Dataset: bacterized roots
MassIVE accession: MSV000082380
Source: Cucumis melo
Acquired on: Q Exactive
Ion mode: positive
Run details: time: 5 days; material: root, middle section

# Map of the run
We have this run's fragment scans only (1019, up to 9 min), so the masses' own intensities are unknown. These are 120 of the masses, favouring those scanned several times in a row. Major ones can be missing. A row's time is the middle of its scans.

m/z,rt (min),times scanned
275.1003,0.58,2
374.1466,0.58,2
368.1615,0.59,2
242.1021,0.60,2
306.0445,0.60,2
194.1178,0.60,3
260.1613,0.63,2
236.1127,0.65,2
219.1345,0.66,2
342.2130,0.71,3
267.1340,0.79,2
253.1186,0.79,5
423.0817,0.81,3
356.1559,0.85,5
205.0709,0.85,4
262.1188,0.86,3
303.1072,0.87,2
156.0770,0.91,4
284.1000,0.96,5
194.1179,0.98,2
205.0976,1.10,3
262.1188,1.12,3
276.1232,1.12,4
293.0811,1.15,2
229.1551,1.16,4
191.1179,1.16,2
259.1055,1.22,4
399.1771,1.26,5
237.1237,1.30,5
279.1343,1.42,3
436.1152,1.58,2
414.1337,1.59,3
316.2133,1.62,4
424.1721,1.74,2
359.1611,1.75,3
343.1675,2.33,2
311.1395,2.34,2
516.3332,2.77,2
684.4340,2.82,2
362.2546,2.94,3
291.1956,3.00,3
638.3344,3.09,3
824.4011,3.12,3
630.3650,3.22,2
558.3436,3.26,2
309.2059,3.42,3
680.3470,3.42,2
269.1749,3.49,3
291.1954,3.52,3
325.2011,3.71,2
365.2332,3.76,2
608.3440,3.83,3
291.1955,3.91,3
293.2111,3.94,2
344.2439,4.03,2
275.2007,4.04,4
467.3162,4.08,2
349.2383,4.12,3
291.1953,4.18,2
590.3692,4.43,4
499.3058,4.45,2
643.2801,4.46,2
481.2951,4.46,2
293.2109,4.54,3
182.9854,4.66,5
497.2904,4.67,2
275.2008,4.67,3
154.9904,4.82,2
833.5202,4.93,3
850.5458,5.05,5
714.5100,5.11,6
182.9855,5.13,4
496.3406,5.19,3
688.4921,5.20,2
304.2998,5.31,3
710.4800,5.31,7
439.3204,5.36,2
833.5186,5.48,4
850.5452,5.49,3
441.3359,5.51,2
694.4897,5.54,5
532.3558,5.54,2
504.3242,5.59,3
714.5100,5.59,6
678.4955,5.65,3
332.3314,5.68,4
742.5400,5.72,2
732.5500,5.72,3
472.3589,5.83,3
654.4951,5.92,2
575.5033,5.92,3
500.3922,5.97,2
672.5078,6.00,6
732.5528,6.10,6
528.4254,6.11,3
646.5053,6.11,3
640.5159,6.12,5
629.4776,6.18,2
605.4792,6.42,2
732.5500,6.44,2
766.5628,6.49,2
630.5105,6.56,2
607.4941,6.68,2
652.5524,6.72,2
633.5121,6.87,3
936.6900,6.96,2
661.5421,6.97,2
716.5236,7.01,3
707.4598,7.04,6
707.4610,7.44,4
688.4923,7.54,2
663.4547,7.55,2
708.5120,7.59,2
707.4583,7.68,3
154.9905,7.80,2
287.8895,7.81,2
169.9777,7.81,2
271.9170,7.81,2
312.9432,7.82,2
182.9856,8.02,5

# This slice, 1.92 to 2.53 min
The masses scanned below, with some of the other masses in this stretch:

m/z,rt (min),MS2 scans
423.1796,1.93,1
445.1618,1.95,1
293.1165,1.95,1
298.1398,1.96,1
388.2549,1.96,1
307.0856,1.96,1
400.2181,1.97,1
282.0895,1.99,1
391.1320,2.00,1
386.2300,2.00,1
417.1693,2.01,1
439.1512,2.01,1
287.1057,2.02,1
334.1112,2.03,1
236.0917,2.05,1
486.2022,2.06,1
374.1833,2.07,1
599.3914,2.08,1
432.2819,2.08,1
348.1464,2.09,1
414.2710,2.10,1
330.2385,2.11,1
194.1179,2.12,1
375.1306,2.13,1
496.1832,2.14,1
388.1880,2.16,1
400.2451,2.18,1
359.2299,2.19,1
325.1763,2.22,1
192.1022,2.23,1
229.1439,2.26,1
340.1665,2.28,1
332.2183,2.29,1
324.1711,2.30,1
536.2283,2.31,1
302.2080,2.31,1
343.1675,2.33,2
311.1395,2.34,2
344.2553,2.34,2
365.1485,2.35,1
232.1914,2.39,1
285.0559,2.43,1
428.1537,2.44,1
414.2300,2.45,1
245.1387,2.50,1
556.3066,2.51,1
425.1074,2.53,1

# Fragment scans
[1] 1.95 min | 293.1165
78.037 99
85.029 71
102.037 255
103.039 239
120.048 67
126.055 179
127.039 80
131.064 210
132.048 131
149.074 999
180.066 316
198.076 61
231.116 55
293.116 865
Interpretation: Composition C11H21N2O5S+; not identified further.
Peaks:
- 293.116 = C11H21N2O5S+ (precursor)
- 231.116 = C10H19N2O2S+ loss of CH2O3
- 198.076 = C9H12NO4+
- 180.066 = C9H10NO3+
- 149.074 = C5H13N2OS+ loss of C6H8O4
- 132.048 = C5H10NOS+ loss of C6H11NO4
- 131.064 = C5H11N2S+ loss of C6H10O5
- 127.039 = C6H7O3+ loss of C5H14N2O2S
- 126.055 = C6H8NO2+ loss of C5H13NO3S
- 120.048 = C4H10NOS+ loss of C7H11NO4
- 103.039 = C4H7O3+ loss of C7H14N2O2S
- 102.037 = C4H8NS+ loss of C7H13NO5
- 85.029 = C4H5O2+
- 78.037 = C2H8NS+

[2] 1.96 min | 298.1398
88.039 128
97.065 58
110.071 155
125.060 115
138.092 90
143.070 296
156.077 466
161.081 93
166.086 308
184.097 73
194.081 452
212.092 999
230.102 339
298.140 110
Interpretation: Formula C13H19N3O5 ([M+H]+), rings plus double bonds: 6. No structure assigned.
Peaks:
- 298.140 = C13H20N3O5+ (precursor)
- 230.102 = C10H16NO5+ loss of C3H4N2
- 212.092 = C10H14NO4+ loss of C3H6N2O
- 194.081 = C10H12NO3+ loss of C3H8N2O2
- 184.097 = C9H14NO3+ loss of C4H6N2O2
- 166.086 = C9H12NO2+ loss of C4H8N2O3
- 161.081 = C7H13O4+ loss of C6H7N3O
- 156.077 = C6H10N3O2+ loss of C7H10O3
- 143.070 = C7H11O3+ loss of C6H9N3O2
- 138.092 = C8H12NO+ loss of C5H8N2O4
- 125.060 = C7H9O2+ loss of C6H11N3O3
- 110.071 = C5H8N3+ loss of C8H12O5
- 97.065 = C6H9O+
- 88.039 = C3H6NO2+

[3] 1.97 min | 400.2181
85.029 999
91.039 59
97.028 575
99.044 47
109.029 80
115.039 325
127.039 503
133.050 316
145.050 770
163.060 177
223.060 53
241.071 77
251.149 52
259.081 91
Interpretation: Ion C16H34NO10+, likely [M+NH4]+ of C16H30O10; structure open. Class: Fatty Acyls.
Possible structures for C16H30O10 [M+NH4]+ (probability):
- 0.13 CC(C)CCOC1OC(COC2OCC(O)C(O)C2O)C(O)C(O)C1O
- 0.07 CCCCCOC1OC(COC2OCC(O)C(O)C2O)C(O)C(O)C1O (in silico)
- 0.80 not listed
Peaks:
- 251.149 = C11H23O6+ loss of C5H11NO4
- 163.060 = C6H11O5+
- 145.050 = C6H9O4+
- 133.050 = C5H9O4+
- 127.039 = C6H7O3+
- 115.039 = C5H7O3+
- 109.029 = C6H5O2+
- 99.044 = C5H7O2+
- 97.028 = C5H5O2+
- 91.039 = C3H7O3+
- 85.029 = C4H5O2+

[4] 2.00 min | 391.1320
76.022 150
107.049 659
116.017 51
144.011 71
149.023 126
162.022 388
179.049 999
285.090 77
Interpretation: Ion C19H23N2O5S+, likely [M+H]+ of C19H22N2O5S; structure open. Class: Carboxylic acids and derivatives.
Peaks:
- 285.090 = C12H17N2O4S+ loss of C7H6O
- 162.022 = C5H8NO3S+
- 149.023 = C8H5O3+
- 144.011 = C5H6NO2S+
- 116.017 = C4H6NOS+
- 107.049 = C7H7O+
- 76.022 = C2H6NS+

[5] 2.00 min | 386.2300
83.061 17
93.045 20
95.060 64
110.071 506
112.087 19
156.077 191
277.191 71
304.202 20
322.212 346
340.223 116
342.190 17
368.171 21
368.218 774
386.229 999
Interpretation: Ion C18H32N3O6+, likely [M+H]+ of C18H31N3O6; structure open.
Peaks:
- 386.229 = C18H32N3O6+ (precursor)
- 368.218 = C18H30N3O5+ loss of H2O
- 340.223 = C17H30N3O4+ loss of CH2O2
- 322.212 = C17H28N3O3+ loss of CH2O2 + H2O
- 277.191 = C16H25N2O2+ loss of C2H7NO4
- 156.077 = C6H10N3O2+
- 110.071 = C5H8N3+
- 95.060 = C5H7N2+

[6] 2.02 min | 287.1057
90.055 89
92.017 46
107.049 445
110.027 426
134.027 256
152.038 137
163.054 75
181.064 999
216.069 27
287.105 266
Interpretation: Ion C12H19N2O4S+, likely [M+H]+ of C12H18N2O4S; structure open.
Peaks:
- 287.105 = C12H19N2O4S+ (precursor)
- 181.064 = C5H13N2O3S+ loss of C7H6O
- 163.054 = C5H11N2O2S+ loss of C7H8O2
- 152.038 = C4H10NO3S+ loss of C8H9NO
- 134.027 = C4H8NO2S+ loss of C8H11NO2
- 110.027 = C2H8NO2S+ loss of C10H11NO2
- 107.049 = C7H7O+ loss of C5H12N2O3S
- 92.017 = C2H6NOS+ loss of C10H13NO3
- 90.055 = C3H8NO2+ loss of C9H11NO2S

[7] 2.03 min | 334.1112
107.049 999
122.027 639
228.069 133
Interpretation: Ion C17H20NO4S+, likely [M+H]+ of C17H19NO4S; structure open. Class: Carboxylic acids and derivatives.
Peaks:
- 228.069 = C10H14NO3S+ loss of C7H6O
- 122.027 = C3H8NO2S+
- 107.049 = C7H7O+

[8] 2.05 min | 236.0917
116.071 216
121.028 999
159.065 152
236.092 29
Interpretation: Ion C12H14NO4+, likely [M+H]+ of C12H13NO4; structure open.
Peaks:
- 236.092 = C12H14NO4+ (precursor)
- 159.065 = C7H11O4+ loss of C5H3N
- 121.028 = C7H5O2+ loss of C5H9NO2
- 116.071 = C5H10NO2+ loss of C7H4O2

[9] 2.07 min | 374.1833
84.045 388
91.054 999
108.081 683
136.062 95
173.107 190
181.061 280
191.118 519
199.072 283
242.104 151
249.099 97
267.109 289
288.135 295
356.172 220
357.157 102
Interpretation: Ion C18H24N5O4+, likely [M+H]+ of C18H23N5O4; structure open. Class: Carboxylic acids and derivatives.
Peaks:
- 357.157 = C18H21N4O4+ loss of NH3
- 356.172 = C18H22N5O3+ loss of H2O
- 288.135 = C15H18N3O3+ loss of C3H6N2O
- 267.109 = C11H15N4O4+ loss of C7H9N
- 249.099 = C11H13N4O3+ loss of C7H11NO
- 242.104 = C12H12N5O+ loss of C6H12O3
- 199.072 = C8H11N2O4+ loss of C10H13N3
- 191.118 = C11H15N2O+ loss of C7H9N3O3
- 181.061 = C8H9N2O3+ loss of C10H15N3O
- 173.107 = C11H13N2+
- 136.062 = C5H6N5+
- 108.081 = C7H10N+
- 91.054 = C7H7+
- 84.045 = C4H6NO+

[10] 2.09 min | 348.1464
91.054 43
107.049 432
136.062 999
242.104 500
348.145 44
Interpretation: Ion C19H18N5O2+, likely [M+H]+ of C19H17N5O2; structure open.
Peaks:
- 348.145 = C19H18N5O2+ (precursor)
- 242.104 = C12H12N5O+ loss of C7H6O
- 136.062 = C5H6N5+
- 107.049 = C7H7O+
- 91.054 = C7H7+

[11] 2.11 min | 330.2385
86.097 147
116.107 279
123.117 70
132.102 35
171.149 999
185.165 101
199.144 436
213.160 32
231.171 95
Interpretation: Candidate ion formulas, none certain: C16H32N3O4+ 0.74. If right, neutral C16H31N3O4, [M+H]+. If C16H32N3O4+: fragment formulas: 231.171 C11H23N2O3+, 199.144 C10H19N2O2+, 185.165 C10H21N2O+, 171.149 C9H19N2O+, 123.117 C9H15+, 116.107 C6H14NO+, 86.097 C5H12N+.

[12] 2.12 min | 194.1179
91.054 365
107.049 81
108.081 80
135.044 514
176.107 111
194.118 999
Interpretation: Composition C11H16NO2+; not identified further.
Possible structures for C11H16NO2 [M]+ (probability):
- 0.06 benzyl-(carboxymethyl)-dimethylazanium, C[N+](C)(CC(=O)O)Cc1ccccc1
- 0.04 (4-carboxyphenyl)methyl-trimethylazanium, C[N+](C)(C)Cc1ccc(C(=O)O)cc1
- 0.90 not listed
Peaks:
- 194.118 = C11H16NO2+ (precursor)
- 176.107 = C11H14NO+ loss of H2O
- 135.044 = C8H7O2+ loss of C3H9N
- 108.081 = C7H10N+ loss of C4H6O2
- 107.049 = C7H7O+ loss of C4H9NO
- 91.054 = C7H7+ loss of C4H9NO2

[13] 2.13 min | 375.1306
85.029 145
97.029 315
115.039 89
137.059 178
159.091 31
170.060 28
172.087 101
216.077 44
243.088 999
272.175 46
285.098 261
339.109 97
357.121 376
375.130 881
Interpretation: Ion C17H19N4O6+, likely [M+H]+ of C17H18N4O6; structure open. Class: Pteridines and derivatives.
Peaks:
- 375.130 = C17H19N4O6+ (precursor)
- 357.121 = C17H17N4O5+ loss of H2O
- 339.109 = C17H15N4O4+ loss of 2 H2O
- 285.098 = C14H13N4O3+ loss of C3H6O3
- 243.088 = C12H11N4O2+ loss of C5H8O4
- 216.077 = C11H10N3O2+ loss of C6H9NO4
- 172.087 = C10H10N3+
- 137.059 = C8H9O2+
- 115.039 = C5H7O3+
- 97.029 = C5H5O2+
- 85.029 = C4H5O2+

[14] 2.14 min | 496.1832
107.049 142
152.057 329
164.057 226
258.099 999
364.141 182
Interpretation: Neutral losses: C5H8O4 to 364.141. Candidate ion formulas, none certain: C24H34NO6S2+ 0.11.

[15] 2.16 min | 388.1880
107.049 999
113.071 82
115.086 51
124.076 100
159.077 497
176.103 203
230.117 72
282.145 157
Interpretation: Small ions: 159.077 C6H11N2O3+, 115.086 C5H11N2O+, 113.071 C5H9N2O+. Candidate ion formulas, none certain: C20H26N3O5+ 0.37.

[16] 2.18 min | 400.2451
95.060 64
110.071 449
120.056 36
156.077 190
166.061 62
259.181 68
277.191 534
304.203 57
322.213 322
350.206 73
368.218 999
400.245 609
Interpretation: Best ion formula, uncertain: C19H34N3O6+.
Peaks:
- 400.245 = C19H34N3O6+ (precursor)
- 368.218 = C18H30N3O5+ loss of CH4O
- 350.206 = C18H28N3O4+
- 322.213 = C17H28N3O3+ loss of C2H6O3
- 304.203 = C17H26N3O2+
- 277.191 = C16H25N2O2+ loss of C3H9NO4
- 259.181 = C16H23N2O+
- 166.061 = C7H8N3O2+
- 156.077 = C6H10N3O2+
- 110.071 = C5H8N3+
- 95.060 = C5H7N2+

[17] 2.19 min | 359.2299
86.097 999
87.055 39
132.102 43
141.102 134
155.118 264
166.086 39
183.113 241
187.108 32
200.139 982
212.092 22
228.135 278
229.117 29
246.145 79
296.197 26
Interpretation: [M+H]+ of C16H30N4O5; a weak lead is Asn-Leu-Ile, CCC(C)C(NC(=O)C(CC(C)C)NC(=O)C(N)CC(N)=O)C(=O)O or something close to it. Class: Polypeptides.
Peaks:
- 246.145 = C10H20N3O4+ loss of C6H11NO
- 228.135 = C10H18N3O3+ loss of C6H13NO2
- 200.139 = C9H18N3O2+ loss of C7H13NO3
- 183.113 = C9H15N2O2+ loss of C7H16N2O3
- 155.118 = C8H15N2O+
- 141.102 = C7H13N2O+
- 132.102 = C6H14NO2+
- 86.097 = C5H12N+

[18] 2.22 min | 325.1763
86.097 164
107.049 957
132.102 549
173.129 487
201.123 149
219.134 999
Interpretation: Ion C16H25N2O5+, likely [M+H]+ of C16H24N2O5; structure open. Class: Carboxylic acids and derivatives.
Peaks:
- 219.134 = C9H19N2O4+ loss of C7H6O
- 201.123 = C9H17N2O3+ loss of C7H8O2
- 173.129 = C8H17N2O2+ loss of C8H8O3
- 132.102 = C6H14NO2+ loss of C10H11NO3
- 107.049 = C7H7O+
- 86.097 = C5H12N+

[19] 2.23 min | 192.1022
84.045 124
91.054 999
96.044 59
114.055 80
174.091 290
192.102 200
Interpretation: Composition C11H14NO2+; not identified further.
Peaks:
- 192.102 = C11H14NO2+ (precursor)
- 174.091 = C11H12NO+ loss of H2O
- 114.055 = C5H8NO2+ loss of C6H6
- 96.044 = C5H6NO+ loss of C6H8O
- 91.054 = C7H7+ loss of C4H7NO2
- 84.045 = C4H6NO+ loss of C7H8O

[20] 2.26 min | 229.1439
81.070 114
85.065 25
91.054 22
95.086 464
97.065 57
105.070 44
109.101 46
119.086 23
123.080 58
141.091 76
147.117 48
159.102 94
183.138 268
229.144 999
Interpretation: Ion C12H21O4+, likely [M+H]+ of C12H20O4; structure open.
Peaks:
- 229.144 = C12H21O4+ (precursor)
- 183.138 = C11H19O2+ loss of CH2O2
- 159.102 = C8H15O3+ loss of C4H6O
- 147.117 = C11H15+
- 141.091 = C8H13O2+ loss of C4H8O2
- 123.080 = C8H11O+ loss of C4H10O3
- 119.086 = C9H11+
- 109.101 = C8H13+ loss of C4H8O4
- 105.070 = C8H9+
- 97.065 = C6H9O+ loss of C6H12O3
- 95.086 = C7H11+ loss of C5H10O4
- 91.054 = C7H7+
- 85.065 = C5H9O+ loss of C7H12O3
- 81.070 = C6H9+ loss of C6H12O4

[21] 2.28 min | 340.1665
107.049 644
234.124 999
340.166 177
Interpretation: Ion C19H22N3O3+, likely [M+H]+ of C19H21N3O3; structure open.
Peaks:
- 340.166 = C19H22N3O3+ (precursor)
- 234.124 = C12H16N3O2+ loss of C7H6O
- 107.049 = C7H7O+

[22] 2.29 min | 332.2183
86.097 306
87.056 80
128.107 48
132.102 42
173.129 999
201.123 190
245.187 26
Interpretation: Ion C15H30N3O5+, likely [M+H]+ of C15H29N3O5; structure open. Class: Carboxylic acids and derivatives.
Possible structures for C15H29N3O5 [M+H]+ (probability):
- 0.16 Ser-Ile-Ile, CCC(C)C(NC(=O)C(NC(=O)C(N)CO)C(C)CC)C(=O)O
- 0.10 Ser-Ile-Leu, CCC(C)C(NC(=O)C(N)CO)C(=O)NC(CC(C)C)C(=O)O
- 0.04 Ser-Leu-Leu, CC(C)CC(NC(=O)C(CC(C)C)NC(=O)C(N)CO)C(=O)O
- 0.04 Ser-Leu-Ile, CCC(C)C(NC(=O)C(CC(C)C)NC(=O)C(N)CO)C(=O)O
- 0.66 not listed
Peaks:
- 201.123 = C9H17N2O3+ loss of C6H13NO2
- 173.129 = C8H17N2O2+ loss of C7H13NO3
- 132.102 = C6H14NO2+
- 128.107 = C7H14NO+
- 87.056 = C3H7N2O+
- 86.097 = C5H12N+

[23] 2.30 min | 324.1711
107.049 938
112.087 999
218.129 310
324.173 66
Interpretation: Candidate ion formulas, none certain: C19H22N3O2+ 0.89. If right, neutral C19H21N3O2, [M+H]+. If C19H22N3O2+: assigned ions: 218.129 C12H16N3O+, 112.087 C5H10N3+, 107.049 C7H7O+.

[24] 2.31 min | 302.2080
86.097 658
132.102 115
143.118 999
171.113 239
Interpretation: Ion C14H28N3O4+, likely [M+H]+ of C14H27N3O4; structure open.
Possible structures for C14H27N3O4 [M+H]+ (probability):
- 0.17 Gly-Ile-Ile, CCC(C)C(NC(=O)C(NC(=O)CN)C(C)CC)C(=O)O
- 0.05 Gly-Leu-Ile, CCC(C)C(NC(=O)C(CC(C)C)NC(=O)CN)C(=O)O
- 0.04 Gly-Ile-Leu, CCC(C)C(NC(=O)CN)C(=O)NC(CC(C)C)C(=O)O
- 0.74 not listed
Peaks:
- 171.113 = C8H15N2O2+ loss of C6H13NO2
- 143.118 = C7H15N2O+ loss of C7H13NO3
- 132.102 = C6H14NO2+ loss of C8H14N2O2
- 86.097 = C5H12N+

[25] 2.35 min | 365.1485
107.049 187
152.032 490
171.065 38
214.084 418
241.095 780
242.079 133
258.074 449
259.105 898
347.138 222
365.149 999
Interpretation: Ion C19H22N2NaO4+, likely [M+Na]+ of C19H22N2O4; structure open. Class: Carboxylic acids and derivatives. This ion alone may not settle the call.
Peaks:
- 365.149 = C19H22N2NaO4+ (precursor)
- 347.138 = C19H20N2NaO3+ loss of H2O
- 259.105 = C12H16N2NaO3+ loss of C7H6O
- 258.074 = C12H13NNaO4+ loss of C7H9N
- 242.079 = C12H13NNaO3+ loss of C7H9NO
- 241.095 = C12H14N2NaO2+ loss of C7H8O2
- 214.084 = C11H13NNaO2+ loss of C8H9NO2
- 171.065 = C8H11O4+ loss of C11H11N2Na
- 152.032 = C5H7NNaO3+
- 107.049 = C7H7O+

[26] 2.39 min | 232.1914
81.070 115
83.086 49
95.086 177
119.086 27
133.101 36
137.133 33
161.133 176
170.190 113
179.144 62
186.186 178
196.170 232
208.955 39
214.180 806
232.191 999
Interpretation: Ion C12H26NO3+, likely [M+H]+ of C12H25NO3; structure open.
Peaks:
- 232.191 = C12H26NO3+ (precursor)
- 214.180 = C12H24NO2+ loss of H2O
- 196.170 = C12H22NO+ loss of 2 H2O
- 186.186 = C11H24NO+ loss of CH2O2
- 170.190 = C11H24N+ loss of CH2O3
- 161.133 = C12H17+
- 137.133 = C10H17+
- 133.101 = C10H13+
- 95.086 = C7H11+
- 83.086 = C6H11+ loss of C6H15NO3
- 81.070 = C6H9+

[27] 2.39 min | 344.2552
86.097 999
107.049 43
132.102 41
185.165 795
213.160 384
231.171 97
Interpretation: [M+H]+ of C17H33N3O4; a weak lead is Val-Leu-Ile, CCC(C)C(NC(=O)C(CC(C)C)NC(=O)C(N)C(C)C)C(=O)O or something close to it. Class: Polypeptides.
Peaks:
- 231.171 = C11H23N2O3+ loss of C6H11NO
- 213.160 = C11H21N2O2+ loss of C6H13NO2
- 185.165 = C10H21N2O+ loss of C7H13NO3
- 132.102 = C6H14NO2+
- 107.049 = C7H7O+
- 86.097 = C5H12N+

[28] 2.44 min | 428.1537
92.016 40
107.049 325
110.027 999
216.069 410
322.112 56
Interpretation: Candidate ion formulas, none certain: C23H26NO5S+ 0.84. If right, neutral C23H25NO5S, [M+H]+. If C23H26NO5S+: peaks explained: 322.112 C16H20NO4S+, 216.069 C9H14NO3S+, 110.027 C2H8NO2S+, 107.049 C7H7O+, 92.016 C2H6NOS+.

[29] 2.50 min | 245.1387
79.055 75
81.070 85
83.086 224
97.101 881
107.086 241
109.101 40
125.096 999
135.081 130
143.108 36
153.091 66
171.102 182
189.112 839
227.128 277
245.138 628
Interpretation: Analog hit: Diethyl 2-methyl-3-oxosuccinate | CCOC(=O)C(=O)C(C)C(=O)OCC | [M+H]+ | delta +42.0470 | +C3H6. (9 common, 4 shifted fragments) Likely C12H20O5, observed as [M+H]+. The formula is firmer than the structure.
Peaks:
- 245.138 = C12H21O5+ (precursor)
- 189.112 = C9H17O4+ loss of C3H4O
- 171.102 = C9H15O3+ loss of C3H6O2
- 153.091 = C9H13O2+ loss of C3H8O3
- 135.081 = C9H11O+
- 125.096 = C8H13O+ loss of C4H8O4
- 109.101 = C8H13+ loss of C4H8O5
- 107.086 = C8H11+ loss of C4H10O5
- 97.101 = C7H13+ loss of C5H8O5
- 83.086 = C6H11+ loss of C6H10O5
- 81.070 = C6H9+ loss of C6H12O5
- 79.055 = C6H7+ loss of C6H14O5

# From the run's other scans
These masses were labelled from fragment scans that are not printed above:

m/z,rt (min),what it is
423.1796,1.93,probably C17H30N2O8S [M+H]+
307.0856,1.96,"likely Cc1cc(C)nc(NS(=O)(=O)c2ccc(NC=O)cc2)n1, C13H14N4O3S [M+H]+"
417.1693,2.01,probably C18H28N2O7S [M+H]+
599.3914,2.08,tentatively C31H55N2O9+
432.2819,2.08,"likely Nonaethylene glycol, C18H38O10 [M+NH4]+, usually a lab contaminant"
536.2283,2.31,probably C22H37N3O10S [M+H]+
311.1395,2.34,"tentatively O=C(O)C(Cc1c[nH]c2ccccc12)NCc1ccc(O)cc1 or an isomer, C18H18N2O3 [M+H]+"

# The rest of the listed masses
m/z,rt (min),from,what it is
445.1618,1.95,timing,probably [M+Na]+ of the molecule that gives 423.1796 (C17H30N2O8S)
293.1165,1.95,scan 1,C11H21N2O5S+
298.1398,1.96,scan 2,probably C13H19N3O5 [M+H]+
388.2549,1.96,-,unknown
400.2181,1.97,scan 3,probably C16H30O10 [M+NH4]+
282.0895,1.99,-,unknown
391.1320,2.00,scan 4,probably C19H22N2O5S [M+H]+
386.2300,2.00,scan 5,probably C18H31N3O6 [M+H]+
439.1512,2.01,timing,probably [M+Na]+ of the molecule that gives 417.1693 (C18H28N2O7S)
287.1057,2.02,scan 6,probably C12H18N2O4S [M+H]+
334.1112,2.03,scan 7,probably C17H19NO4S [M+H]+
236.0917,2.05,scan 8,probably C12H13NO4 [M+H]+
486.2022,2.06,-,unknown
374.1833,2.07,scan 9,probably C18H23N5O4 [M+H]+
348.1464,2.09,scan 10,probably C19H17N5O2 [M+H]+
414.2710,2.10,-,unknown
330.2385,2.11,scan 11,unknown
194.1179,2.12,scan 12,C11H16NO2+
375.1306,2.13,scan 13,probably C17H18N4O6 [M+H]+
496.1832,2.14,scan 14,unknown
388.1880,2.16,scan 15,unknown
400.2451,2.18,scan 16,tentatively C19H34N3O6+
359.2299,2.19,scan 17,"tentatively Asn-Leu-Ile or an isomer, C16H30N4O5 [M+H]+"
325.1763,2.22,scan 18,probably C16H24N2O5 [M+H]+
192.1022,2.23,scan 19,C11H14NO2+
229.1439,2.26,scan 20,probably C12H20O4 [M+H]+
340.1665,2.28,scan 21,probably C19H21N3O3 [M+H]+
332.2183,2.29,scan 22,probably C15H29N3O5 [M+H]+
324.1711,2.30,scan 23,unknown
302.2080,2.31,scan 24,probably C14H27N3O4 [M+H]+
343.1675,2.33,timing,probably [M+H]+ of the molecule that gives 365.1485 (C19H22N2O4)
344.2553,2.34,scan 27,"tentatively Val-Leu-Ile or an isomer, C17H33N3O4 [M+H]+"
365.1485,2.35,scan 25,probably C19H22N2O4 [M+Na]+
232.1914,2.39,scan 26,probably C12H25NO3 [M+H]+
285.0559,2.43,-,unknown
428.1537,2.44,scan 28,unknown
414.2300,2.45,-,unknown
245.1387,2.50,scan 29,probably C12H20O5 [M+H]+
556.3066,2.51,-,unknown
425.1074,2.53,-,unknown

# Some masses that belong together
- At 1.93 min, 2 masses probably come from one molecule, C17H30N2O8S: 423.1796 [M+H]+ and 445.1618 [M+Na]+.
- At 2.01 min, 2 masses probably come from one molecule, C18H28N2O7S: 417.1693 [M+H]+ and 439.1512 [M+Na]+.
- At 2.35 min, 2 masses probably come from one molecule, C19H22N2O4: 365.1485 [M+Na]+ and 343.1675 [M+H]+.